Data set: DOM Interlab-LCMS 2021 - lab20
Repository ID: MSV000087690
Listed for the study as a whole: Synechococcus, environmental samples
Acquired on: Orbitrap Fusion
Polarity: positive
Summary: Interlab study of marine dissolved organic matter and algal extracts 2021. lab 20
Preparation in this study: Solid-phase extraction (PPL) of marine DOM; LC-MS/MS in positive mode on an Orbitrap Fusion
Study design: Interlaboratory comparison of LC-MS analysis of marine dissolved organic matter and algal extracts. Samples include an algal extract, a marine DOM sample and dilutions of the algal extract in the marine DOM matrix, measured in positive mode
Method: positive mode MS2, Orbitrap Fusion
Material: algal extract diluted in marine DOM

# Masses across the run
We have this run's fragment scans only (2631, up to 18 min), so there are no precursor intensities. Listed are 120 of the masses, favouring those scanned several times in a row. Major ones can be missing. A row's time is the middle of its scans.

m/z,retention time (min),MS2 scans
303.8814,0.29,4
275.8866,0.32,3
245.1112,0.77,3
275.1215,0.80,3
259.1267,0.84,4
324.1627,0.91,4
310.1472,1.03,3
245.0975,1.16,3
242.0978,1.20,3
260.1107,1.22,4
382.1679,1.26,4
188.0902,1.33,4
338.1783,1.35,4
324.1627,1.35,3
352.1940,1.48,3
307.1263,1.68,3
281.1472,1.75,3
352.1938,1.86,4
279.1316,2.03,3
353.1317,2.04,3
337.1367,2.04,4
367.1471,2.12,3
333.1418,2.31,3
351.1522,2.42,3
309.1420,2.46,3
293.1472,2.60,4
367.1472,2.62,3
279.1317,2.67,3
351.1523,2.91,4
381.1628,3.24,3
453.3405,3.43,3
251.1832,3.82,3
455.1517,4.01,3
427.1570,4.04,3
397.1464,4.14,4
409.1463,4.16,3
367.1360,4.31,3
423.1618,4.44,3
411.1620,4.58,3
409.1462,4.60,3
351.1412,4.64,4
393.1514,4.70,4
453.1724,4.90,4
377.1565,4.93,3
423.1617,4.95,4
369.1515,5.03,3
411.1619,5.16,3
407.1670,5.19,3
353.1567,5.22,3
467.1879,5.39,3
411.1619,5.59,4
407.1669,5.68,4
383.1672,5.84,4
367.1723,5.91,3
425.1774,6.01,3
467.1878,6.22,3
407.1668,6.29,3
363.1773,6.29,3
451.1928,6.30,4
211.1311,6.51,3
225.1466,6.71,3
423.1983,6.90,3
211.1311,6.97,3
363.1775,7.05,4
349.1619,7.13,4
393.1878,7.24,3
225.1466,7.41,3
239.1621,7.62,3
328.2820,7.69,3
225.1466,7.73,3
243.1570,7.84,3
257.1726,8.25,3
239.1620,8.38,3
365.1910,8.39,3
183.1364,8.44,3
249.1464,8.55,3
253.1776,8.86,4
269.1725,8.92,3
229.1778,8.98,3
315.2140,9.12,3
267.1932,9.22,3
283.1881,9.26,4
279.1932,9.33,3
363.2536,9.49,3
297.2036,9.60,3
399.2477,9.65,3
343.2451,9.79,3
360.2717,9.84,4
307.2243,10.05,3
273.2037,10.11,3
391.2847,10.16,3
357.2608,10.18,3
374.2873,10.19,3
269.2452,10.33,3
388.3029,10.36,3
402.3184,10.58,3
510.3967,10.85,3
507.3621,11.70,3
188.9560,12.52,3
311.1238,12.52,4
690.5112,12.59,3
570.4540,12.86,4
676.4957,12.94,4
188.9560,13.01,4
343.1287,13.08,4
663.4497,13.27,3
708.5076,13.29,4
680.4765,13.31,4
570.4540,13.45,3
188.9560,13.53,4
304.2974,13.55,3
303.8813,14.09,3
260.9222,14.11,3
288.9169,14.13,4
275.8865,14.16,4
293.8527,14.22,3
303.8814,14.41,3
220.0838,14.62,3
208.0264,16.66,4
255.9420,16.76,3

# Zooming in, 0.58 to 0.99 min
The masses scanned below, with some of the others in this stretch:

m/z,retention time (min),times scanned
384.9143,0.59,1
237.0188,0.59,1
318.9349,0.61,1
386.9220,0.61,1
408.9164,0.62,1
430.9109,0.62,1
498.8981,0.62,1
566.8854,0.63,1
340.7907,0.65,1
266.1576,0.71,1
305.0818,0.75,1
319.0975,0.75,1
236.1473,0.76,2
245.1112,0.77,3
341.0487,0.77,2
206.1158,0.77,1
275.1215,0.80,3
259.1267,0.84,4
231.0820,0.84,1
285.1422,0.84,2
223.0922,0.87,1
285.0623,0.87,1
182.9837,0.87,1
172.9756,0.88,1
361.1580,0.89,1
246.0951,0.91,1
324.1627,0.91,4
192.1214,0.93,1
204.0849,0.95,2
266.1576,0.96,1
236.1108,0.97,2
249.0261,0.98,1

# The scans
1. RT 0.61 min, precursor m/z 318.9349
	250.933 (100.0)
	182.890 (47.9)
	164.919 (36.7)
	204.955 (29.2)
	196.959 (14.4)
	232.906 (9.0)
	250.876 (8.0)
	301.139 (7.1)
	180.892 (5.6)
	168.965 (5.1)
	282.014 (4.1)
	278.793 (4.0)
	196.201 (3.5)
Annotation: Likely inorganic or metal-containing ion.

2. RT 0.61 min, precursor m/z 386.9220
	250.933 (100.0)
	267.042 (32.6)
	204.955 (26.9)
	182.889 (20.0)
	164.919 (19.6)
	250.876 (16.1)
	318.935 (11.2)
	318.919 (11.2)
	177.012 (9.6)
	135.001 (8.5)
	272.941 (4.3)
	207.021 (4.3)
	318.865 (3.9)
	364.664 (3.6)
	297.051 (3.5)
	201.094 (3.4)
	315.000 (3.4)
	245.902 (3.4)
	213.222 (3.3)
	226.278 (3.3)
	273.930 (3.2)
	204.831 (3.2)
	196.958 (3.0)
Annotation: Likely inorganic or metal-containing ion.

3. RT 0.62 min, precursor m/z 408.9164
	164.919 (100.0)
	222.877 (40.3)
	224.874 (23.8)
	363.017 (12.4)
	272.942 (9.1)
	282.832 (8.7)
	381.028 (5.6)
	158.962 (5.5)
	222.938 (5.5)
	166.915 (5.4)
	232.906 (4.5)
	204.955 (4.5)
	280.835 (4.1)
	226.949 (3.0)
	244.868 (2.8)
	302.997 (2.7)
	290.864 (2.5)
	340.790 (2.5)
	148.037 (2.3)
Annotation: Likely inorganic or metal-containing ion.

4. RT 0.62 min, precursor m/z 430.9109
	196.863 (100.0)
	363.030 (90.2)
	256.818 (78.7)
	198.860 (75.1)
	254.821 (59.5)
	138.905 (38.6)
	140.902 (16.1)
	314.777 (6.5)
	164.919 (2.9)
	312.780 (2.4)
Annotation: Likely salt cluster ion.

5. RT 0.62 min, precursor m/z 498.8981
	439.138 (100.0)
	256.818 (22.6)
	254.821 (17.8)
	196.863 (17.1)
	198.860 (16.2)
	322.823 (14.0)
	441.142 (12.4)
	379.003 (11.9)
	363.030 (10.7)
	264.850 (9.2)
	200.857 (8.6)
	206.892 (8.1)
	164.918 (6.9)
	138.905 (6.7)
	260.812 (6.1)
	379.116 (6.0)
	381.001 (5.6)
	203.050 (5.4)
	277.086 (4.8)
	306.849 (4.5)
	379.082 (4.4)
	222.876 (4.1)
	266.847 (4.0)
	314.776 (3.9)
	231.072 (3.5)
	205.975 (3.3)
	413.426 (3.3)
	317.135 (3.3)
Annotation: Likely salt cluster ion.

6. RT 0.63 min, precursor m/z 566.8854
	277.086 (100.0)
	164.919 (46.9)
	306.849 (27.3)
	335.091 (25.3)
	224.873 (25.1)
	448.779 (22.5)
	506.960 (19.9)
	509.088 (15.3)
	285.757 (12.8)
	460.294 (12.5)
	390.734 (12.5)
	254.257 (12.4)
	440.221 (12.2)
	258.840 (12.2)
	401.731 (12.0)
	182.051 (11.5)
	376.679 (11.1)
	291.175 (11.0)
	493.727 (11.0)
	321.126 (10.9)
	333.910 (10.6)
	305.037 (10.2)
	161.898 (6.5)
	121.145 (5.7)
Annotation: Likely salt cluster ion. A better scan would help confirm this.

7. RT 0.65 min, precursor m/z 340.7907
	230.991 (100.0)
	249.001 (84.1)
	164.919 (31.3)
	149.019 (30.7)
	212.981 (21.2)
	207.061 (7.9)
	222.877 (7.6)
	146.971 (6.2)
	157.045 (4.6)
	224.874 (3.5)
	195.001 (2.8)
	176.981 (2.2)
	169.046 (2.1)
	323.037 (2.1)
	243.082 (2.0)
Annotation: Likely inorganic or metal-containing ion. A better scan would help confirm this.

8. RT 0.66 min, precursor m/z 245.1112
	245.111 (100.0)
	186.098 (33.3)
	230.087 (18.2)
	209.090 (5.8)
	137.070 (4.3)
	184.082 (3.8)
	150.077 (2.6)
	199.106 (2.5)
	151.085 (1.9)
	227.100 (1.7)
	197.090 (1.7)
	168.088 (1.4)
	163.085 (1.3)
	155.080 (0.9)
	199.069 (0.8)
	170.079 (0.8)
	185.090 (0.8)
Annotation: [M+H]+ of C10H16N2O5, probably Palythine, COC1=C(NCC(=O)O)CC(O)(CO)CC1=N. Class: Carboxylic acids and derivatives.
Possible structures for C10H16N2O5 [M+H]+ (probability):
Palythine, COC1=C(NCC(=O)O)CC(O)(CO)CC1=N, p=79%
other, p=21%
Assigned peaks:
245.111 precursor
230.087 C9H14N2O5+•
227.100 C10H15N2O4+
209.090 C10H13N2O3+
199.106 C9H15N2O3+
197.090 C9H13N2O3+
184.082 C8H12N2O3+•
151.085 C8H11N2O+
137.070 C7H9N2O+

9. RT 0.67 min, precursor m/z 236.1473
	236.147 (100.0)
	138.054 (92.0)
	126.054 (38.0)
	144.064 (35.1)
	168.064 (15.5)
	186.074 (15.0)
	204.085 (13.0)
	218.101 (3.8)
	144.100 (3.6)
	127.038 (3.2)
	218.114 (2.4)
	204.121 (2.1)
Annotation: Formula: undetermined. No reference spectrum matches.

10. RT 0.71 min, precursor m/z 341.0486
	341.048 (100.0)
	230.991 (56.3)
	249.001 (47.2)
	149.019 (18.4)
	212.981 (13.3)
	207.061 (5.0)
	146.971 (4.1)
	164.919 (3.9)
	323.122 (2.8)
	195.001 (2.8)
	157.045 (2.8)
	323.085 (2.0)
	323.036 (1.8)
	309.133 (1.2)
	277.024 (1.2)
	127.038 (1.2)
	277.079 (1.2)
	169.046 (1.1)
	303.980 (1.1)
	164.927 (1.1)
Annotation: Tentatively O=S(=O)(O)CC1OC(OCC(O)CO)C(O)C(O)C1O or a related isomer (C9H18O10S, [M+Na]+).
Possible structures for C9H18O10S [M+Na]+ (probability):
O=S(=O)(O)CC1OC(OCC(O)CO)C(O)C(O)C1O, p=42%
O=S(=O)(O)CC1OC(OC(CO)CO)C(O)C(O)C1O, p=31%
other, p=27%
Assigned peaks:
341.048 precursor
249.001 C6H10NaO7S+
157.045 C5H10NaO4+
146.971 C2H4NaO4S+

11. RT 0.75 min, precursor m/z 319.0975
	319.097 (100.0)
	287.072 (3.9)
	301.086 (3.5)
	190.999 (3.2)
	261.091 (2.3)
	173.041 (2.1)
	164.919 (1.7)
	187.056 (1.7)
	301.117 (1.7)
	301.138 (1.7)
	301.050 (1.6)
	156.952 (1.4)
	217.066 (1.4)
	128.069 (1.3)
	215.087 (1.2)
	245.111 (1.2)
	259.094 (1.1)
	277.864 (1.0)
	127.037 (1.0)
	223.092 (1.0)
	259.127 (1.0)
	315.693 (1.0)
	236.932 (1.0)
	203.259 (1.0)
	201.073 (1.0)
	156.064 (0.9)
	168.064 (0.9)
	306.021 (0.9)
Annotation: Tentative composition C11H20NaO9+.

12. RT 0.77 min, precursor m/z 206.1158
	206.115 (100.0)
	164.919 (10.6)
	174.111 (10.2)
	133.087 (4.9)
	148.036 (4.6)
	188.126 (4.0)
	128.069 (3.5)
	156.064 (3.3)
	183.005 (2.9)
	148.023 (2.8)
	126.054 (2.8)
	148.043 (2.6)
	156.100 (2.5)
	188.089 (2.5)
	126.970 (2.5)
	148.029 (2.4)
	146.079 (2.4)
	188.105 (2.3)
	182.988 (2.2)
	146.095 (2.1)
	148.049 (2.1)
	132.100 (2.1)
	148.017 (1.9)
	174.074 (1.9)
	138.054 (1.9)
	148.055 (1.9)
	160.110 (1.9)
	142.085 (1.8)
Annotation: Tentative composition C12H16NO2+.

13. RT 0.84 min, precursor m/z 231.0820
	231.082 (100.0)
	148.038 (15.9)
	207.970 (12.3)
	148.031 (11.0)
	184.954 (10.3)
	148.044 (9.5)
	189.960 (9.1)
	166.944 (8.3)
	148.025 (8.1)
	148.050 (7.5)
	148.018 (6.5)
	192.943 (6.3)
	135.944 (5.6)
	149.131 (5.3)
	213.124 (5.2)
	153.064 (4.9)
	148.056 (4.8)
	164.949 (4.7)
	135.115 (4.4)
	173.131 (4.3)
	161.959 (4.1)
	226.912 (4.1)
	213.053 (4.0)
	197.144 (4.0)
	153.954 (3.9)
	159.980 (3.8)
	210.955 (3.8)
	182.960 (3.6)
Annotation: Small ions: 153.064 C7H9N2O2+. Formula: undetermined. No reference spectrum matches.

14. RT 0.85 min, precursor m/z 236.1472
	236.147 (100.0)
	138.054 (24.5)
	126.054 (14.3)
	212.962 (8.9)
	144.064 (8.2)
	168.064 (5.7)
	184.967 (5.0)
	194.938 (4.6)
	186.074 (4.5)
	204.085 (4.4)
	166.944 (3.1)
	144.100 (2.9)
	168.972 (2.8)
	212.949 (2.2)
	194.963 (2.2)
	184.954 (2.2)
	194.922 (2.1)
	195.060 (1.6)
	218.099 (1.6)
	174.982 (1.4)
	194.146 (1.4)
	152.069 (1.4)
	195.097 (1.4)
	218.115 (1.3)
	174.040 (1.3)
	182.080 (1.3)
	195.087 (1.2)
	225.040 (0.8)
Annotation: Small ions: 144.100 C7H14NO2+. Formula: undetermined. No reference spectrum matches.

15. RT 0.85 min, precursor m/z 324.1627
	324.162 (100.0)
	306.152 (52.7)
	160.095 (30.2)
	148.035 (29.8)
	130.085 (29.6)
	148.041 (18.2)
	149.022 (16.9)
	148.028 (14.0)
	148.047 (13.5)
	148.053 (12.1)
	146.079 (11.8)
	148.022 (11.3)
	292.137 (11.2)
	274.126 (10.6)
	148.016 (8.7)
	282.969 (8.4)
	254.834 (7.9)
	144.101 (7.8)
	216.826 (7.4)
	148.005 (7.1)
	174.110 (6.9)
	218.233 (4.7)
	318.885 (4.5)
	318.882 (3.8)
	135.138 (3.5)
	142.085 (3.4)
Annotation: Tentative composition C13H26NO8+.
Assigned peaks:
324.162 precursor
306.152 C13H24NO7+
292.137 C12H22NO7+
274.126 C12H20NO6+
174.110 C8H16NO3+
160.095 C7H14NO3+
149.022 C8H5O3+
148.022 C4H6NO5+
146.079 C6H12NO3+
144.101 C7H14NO2+
142.085 C7H12NO2+
130.085 C6H12NO2+

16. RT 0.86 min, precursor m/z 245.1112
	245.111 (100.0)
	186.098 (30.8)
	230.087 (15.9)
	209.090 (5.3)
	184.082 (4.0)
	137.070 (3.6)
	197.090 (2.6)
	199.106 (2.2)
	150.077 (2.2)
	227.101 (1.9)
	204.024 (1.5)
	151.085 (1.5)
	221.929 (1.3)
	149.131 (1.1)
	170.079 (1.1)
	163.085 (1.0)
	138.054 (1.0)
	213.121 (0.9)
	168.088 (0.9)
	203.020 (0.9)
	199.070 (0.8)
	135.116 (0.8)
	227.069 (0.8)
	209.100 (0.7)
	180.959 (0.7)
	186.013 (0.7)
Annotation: [M+H]+ of C10H16N2O5, probably Palythine, COC1=C(NCC(=O)O)CC(O)(CO)CC1=N. Class: Carboxylic acids and derivatives.
Possible structures for C10H16N2O5 [M+H]+ (probability):
Palythine, COC1=C(NCC(=O)O)CC(O)(CO)CC1=N, p=78%
other, p=22%
Assigned peaks:
245.111 precursor
230.087 C9H14N2O5+•
227.101 C10H15N2O4+
209.090 C10H13N2O3+
199.106 C9H15N2O3+
197.090 C9H13N2O3+
184.082 C8H12N2O3+•
151.085 C8H11N2O+
137.070 C7H9N2O+

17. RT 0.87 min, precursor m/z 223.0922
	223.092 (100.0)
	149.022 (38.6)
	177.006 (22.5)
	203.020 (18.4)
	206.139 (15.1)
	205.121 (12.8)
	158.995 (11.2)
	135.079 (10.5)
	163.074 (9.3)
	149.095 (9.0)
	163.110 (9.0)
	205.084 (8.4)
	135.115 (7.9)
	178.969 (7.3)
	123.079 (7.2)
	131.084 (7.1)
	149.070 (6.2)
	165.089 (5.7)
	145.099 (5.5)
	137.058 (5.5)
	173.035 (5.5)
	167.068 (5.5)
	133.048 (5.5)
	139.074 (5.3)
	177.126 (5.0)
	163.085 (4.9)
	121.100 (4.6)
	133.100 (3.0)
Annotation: The ion is C10H16NaO4+. Another ion of the same compound would help confirm this.

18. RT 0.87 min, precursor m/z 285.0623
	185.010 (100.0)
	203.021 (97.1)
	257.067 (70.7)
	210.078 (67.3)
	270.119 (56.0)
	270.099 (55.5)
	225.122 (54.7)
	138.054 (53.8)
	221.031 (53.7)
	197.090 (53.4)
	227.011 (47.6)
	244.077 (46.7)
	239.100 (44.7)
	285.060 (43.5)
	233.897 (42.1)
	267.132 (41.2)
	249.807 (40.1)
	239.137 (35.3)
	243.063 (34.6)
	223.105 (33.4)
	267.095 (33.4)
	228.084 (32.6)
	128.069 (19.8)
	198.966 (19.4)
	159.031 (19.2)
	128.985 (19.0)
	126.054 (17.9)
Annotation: Precursor loses CO to 257.067. Small ions: 138.054 C7H8NO2+, 128.069 C6H10NO2+, 126.054 C6H8NO2+. Formula: undetermined. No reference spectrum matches.

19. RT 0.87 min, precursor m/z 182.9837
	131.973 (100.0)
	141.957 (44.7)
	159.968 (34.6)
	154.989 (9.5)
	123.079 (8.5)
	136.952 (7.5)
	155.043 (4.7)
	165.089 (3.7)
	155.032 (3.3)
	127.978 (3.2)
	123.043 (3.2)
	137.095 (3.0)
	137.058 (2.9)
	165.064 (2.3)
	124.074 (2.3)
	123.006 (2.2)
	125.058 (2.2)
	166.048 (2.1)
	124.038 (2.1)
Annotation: Likely inorganic or metal-containing ion.

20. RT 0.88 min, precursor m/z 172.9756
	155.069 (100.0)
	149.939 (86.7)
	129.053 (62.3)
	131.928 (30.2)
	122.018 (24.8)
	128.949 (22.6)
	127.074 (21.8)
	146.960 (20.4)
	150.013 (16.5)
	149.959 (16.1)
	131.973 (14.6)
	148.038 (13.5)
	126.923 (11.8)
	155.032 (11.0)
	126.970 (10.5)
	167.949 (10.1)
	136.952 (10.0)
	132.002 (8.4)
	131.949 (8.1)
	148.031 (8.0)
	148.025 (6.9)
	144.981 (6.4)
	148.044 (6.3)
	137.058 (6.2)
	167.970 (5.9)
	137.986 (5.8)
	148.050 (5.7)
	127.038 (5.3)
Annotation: Likely inorganic or metal-containing ion.

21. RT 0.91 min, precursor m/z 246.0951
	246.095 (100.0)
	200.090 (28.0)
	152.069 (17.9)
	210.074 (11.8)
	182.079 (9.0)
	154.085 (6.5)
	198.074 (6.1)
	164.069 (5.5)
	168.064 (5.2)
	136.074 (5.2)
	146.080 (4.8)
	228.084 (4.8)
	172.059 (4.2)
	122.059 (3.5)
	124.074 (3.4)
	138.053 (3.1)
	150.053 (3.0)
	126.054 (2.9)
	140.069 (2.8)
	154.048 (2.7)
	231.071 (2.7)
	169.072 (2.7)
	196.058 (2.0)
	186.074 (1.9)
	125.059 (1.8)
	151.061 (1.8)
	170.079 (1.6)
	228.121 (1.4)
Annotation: [M+H]+ of C10H15NO6; best candidate, uncertain: Mycosporine glycine, COC1=C(NCC(=O)O)CC(O)(CO)CC1=O. Class: Carboxylic acids and derivatives.
Possible structures for C10H15NO6 [M+H]+ (probability):
Mycosporine glycine, COC1=C(NCC(=O)O)CC(O)(CO)CC1=O, p=53%
other, p=47%
Assigned peaks:
246.095 precursor
228.084 C10H14NO5+
210.074 C10H12NO4+
200.090 C9H14NO4+
198.074 C9H12NO4+
196.058 C9H10NO4+
186.074 C8H12NO4+
182.079 C9H12NO3+
172.059 C7H10NO4+
170.079 C8H12NO3+
168.064 C8H10NO3+
164.069 C9H10NO2+
154.085 C8H12NO2+
154.048 C7H8NO3+
152.069 C8H10NO2+
150.053 C8H8NO2+
146.080 C6H12NO3+
140.069 C7H10NO2+
138.053 C7H8NO2+
136.074 C8H10NO+
126.054 C6H8NO2+
125.059 C7H9O2+
124.074 C7H10NO+
122.059 C7H8NO+

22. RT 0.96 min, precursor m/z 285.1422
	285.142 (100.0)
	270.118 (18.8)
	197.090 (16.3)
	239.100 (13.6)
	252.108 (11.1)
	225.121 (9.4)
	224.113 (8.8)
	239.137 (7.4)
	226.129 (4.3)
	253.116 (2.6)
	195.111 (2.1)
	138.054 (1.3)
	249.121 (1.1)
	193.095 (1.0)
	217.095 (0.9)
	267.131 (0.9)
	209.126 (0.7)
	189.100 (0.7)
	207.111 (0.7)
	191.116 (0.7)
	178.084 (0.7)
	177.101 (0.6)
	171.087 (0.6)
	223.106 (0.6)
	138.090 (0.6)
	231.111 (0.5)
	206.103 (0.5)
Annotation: [M+H]+ of C13H20N2O5, probably Palythene, CC=CNC1=C(OC)C(=NCC(=O)O)CC(O)(CO)C1. Class: Carboxylic acids and derivatives.
Possible structures for C13H20N2O5 [M+H]+ (probability):
Palythene, CC=CNC1=C(OC)C(=NCC(=O)O)CC(O)(CO)C1, p=76%
other, p=24%
Assigned peaks:
285.142 precursor
270.118 C12H18N2O5+•
267.131 C13H19N2O4+
253.116 C12H17N2O4+
252.108 C12H16N2O4+•
249.121 C13H17N2O3+
239.137 C12H19N2O3+
239.100 C11H15N2O4+
226.129 C11H18N2O3+•
225.121 C11H17N2O3+
224.113 C11H16N2O3+•
217.095 C12H13N2O2+
197.090 C9H13N2O3+
195.111 C10H15N2O2+
193.095 C10H13N2O2+
138.054 C7H8NO2+

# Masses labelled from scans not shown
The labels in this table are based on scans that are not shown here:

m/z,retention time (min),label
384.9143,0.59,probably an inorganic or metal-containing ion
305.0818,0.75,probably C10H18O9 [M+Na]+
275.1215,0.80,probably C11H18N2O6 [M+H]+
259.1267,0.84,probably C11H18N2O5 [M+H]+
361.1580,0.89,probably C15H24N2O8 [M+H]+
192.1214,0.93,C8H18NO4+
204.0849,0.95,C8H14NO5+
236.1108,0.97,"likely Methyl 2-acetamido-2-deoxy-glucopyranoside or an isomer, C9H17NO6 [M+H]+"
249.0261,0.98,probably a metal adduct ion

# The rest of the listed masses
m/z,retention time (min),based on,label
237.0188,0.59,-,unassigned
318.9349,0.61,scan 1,probably an inorganic or metal-containing ion
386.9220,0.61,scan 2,probably an inorganic or metal-containing ion
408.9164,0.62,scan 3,probably an inorganic or metal-containing ion
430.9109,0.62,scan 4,probably a salt cluster ion
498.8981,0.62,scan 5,probably a salt cluster ion
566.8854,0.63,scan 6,probably a salt cluster ion
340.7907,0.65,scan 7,probably an inorganic or metal-containing ion
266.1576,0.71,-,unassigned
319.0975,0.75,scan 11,tentatively C11H20NaO9+
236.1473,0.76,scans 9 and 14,unassigned
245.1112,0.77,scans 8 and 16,"likely Palythine, C10H16N2O5 [M+H]+"
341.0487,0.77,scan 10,"tentatively O=S(=O)(O)CC1OC(OCC(O)CO)C(O)C(O)C1O or an isomer, C9H18O10S [M+Na]+"
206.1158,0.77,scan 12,tentatively C12H16NO2+
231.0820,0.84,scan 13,unassigned
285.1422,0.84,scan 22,"likely Palythene, C13H20N2O5 [M+H]+"
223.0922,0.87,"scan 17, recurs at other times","probably C10H16NaO4+ (perhaps background, or a peak's tail)"
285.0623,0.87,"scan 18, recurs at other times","unassigned (perhaps background, or a peak's tail)"
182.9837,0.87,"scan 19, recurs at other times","probably an inorganic or metal-containing ion (perhaps background, or a peak's tail)"
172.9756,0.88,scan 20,probably an inorganic or metal-containing ion
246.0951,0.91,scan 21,"tentatively Mycosporine glycine, C10H15NO6 [M+H]+"
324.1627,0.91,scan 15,tentatively C13H26NO8+
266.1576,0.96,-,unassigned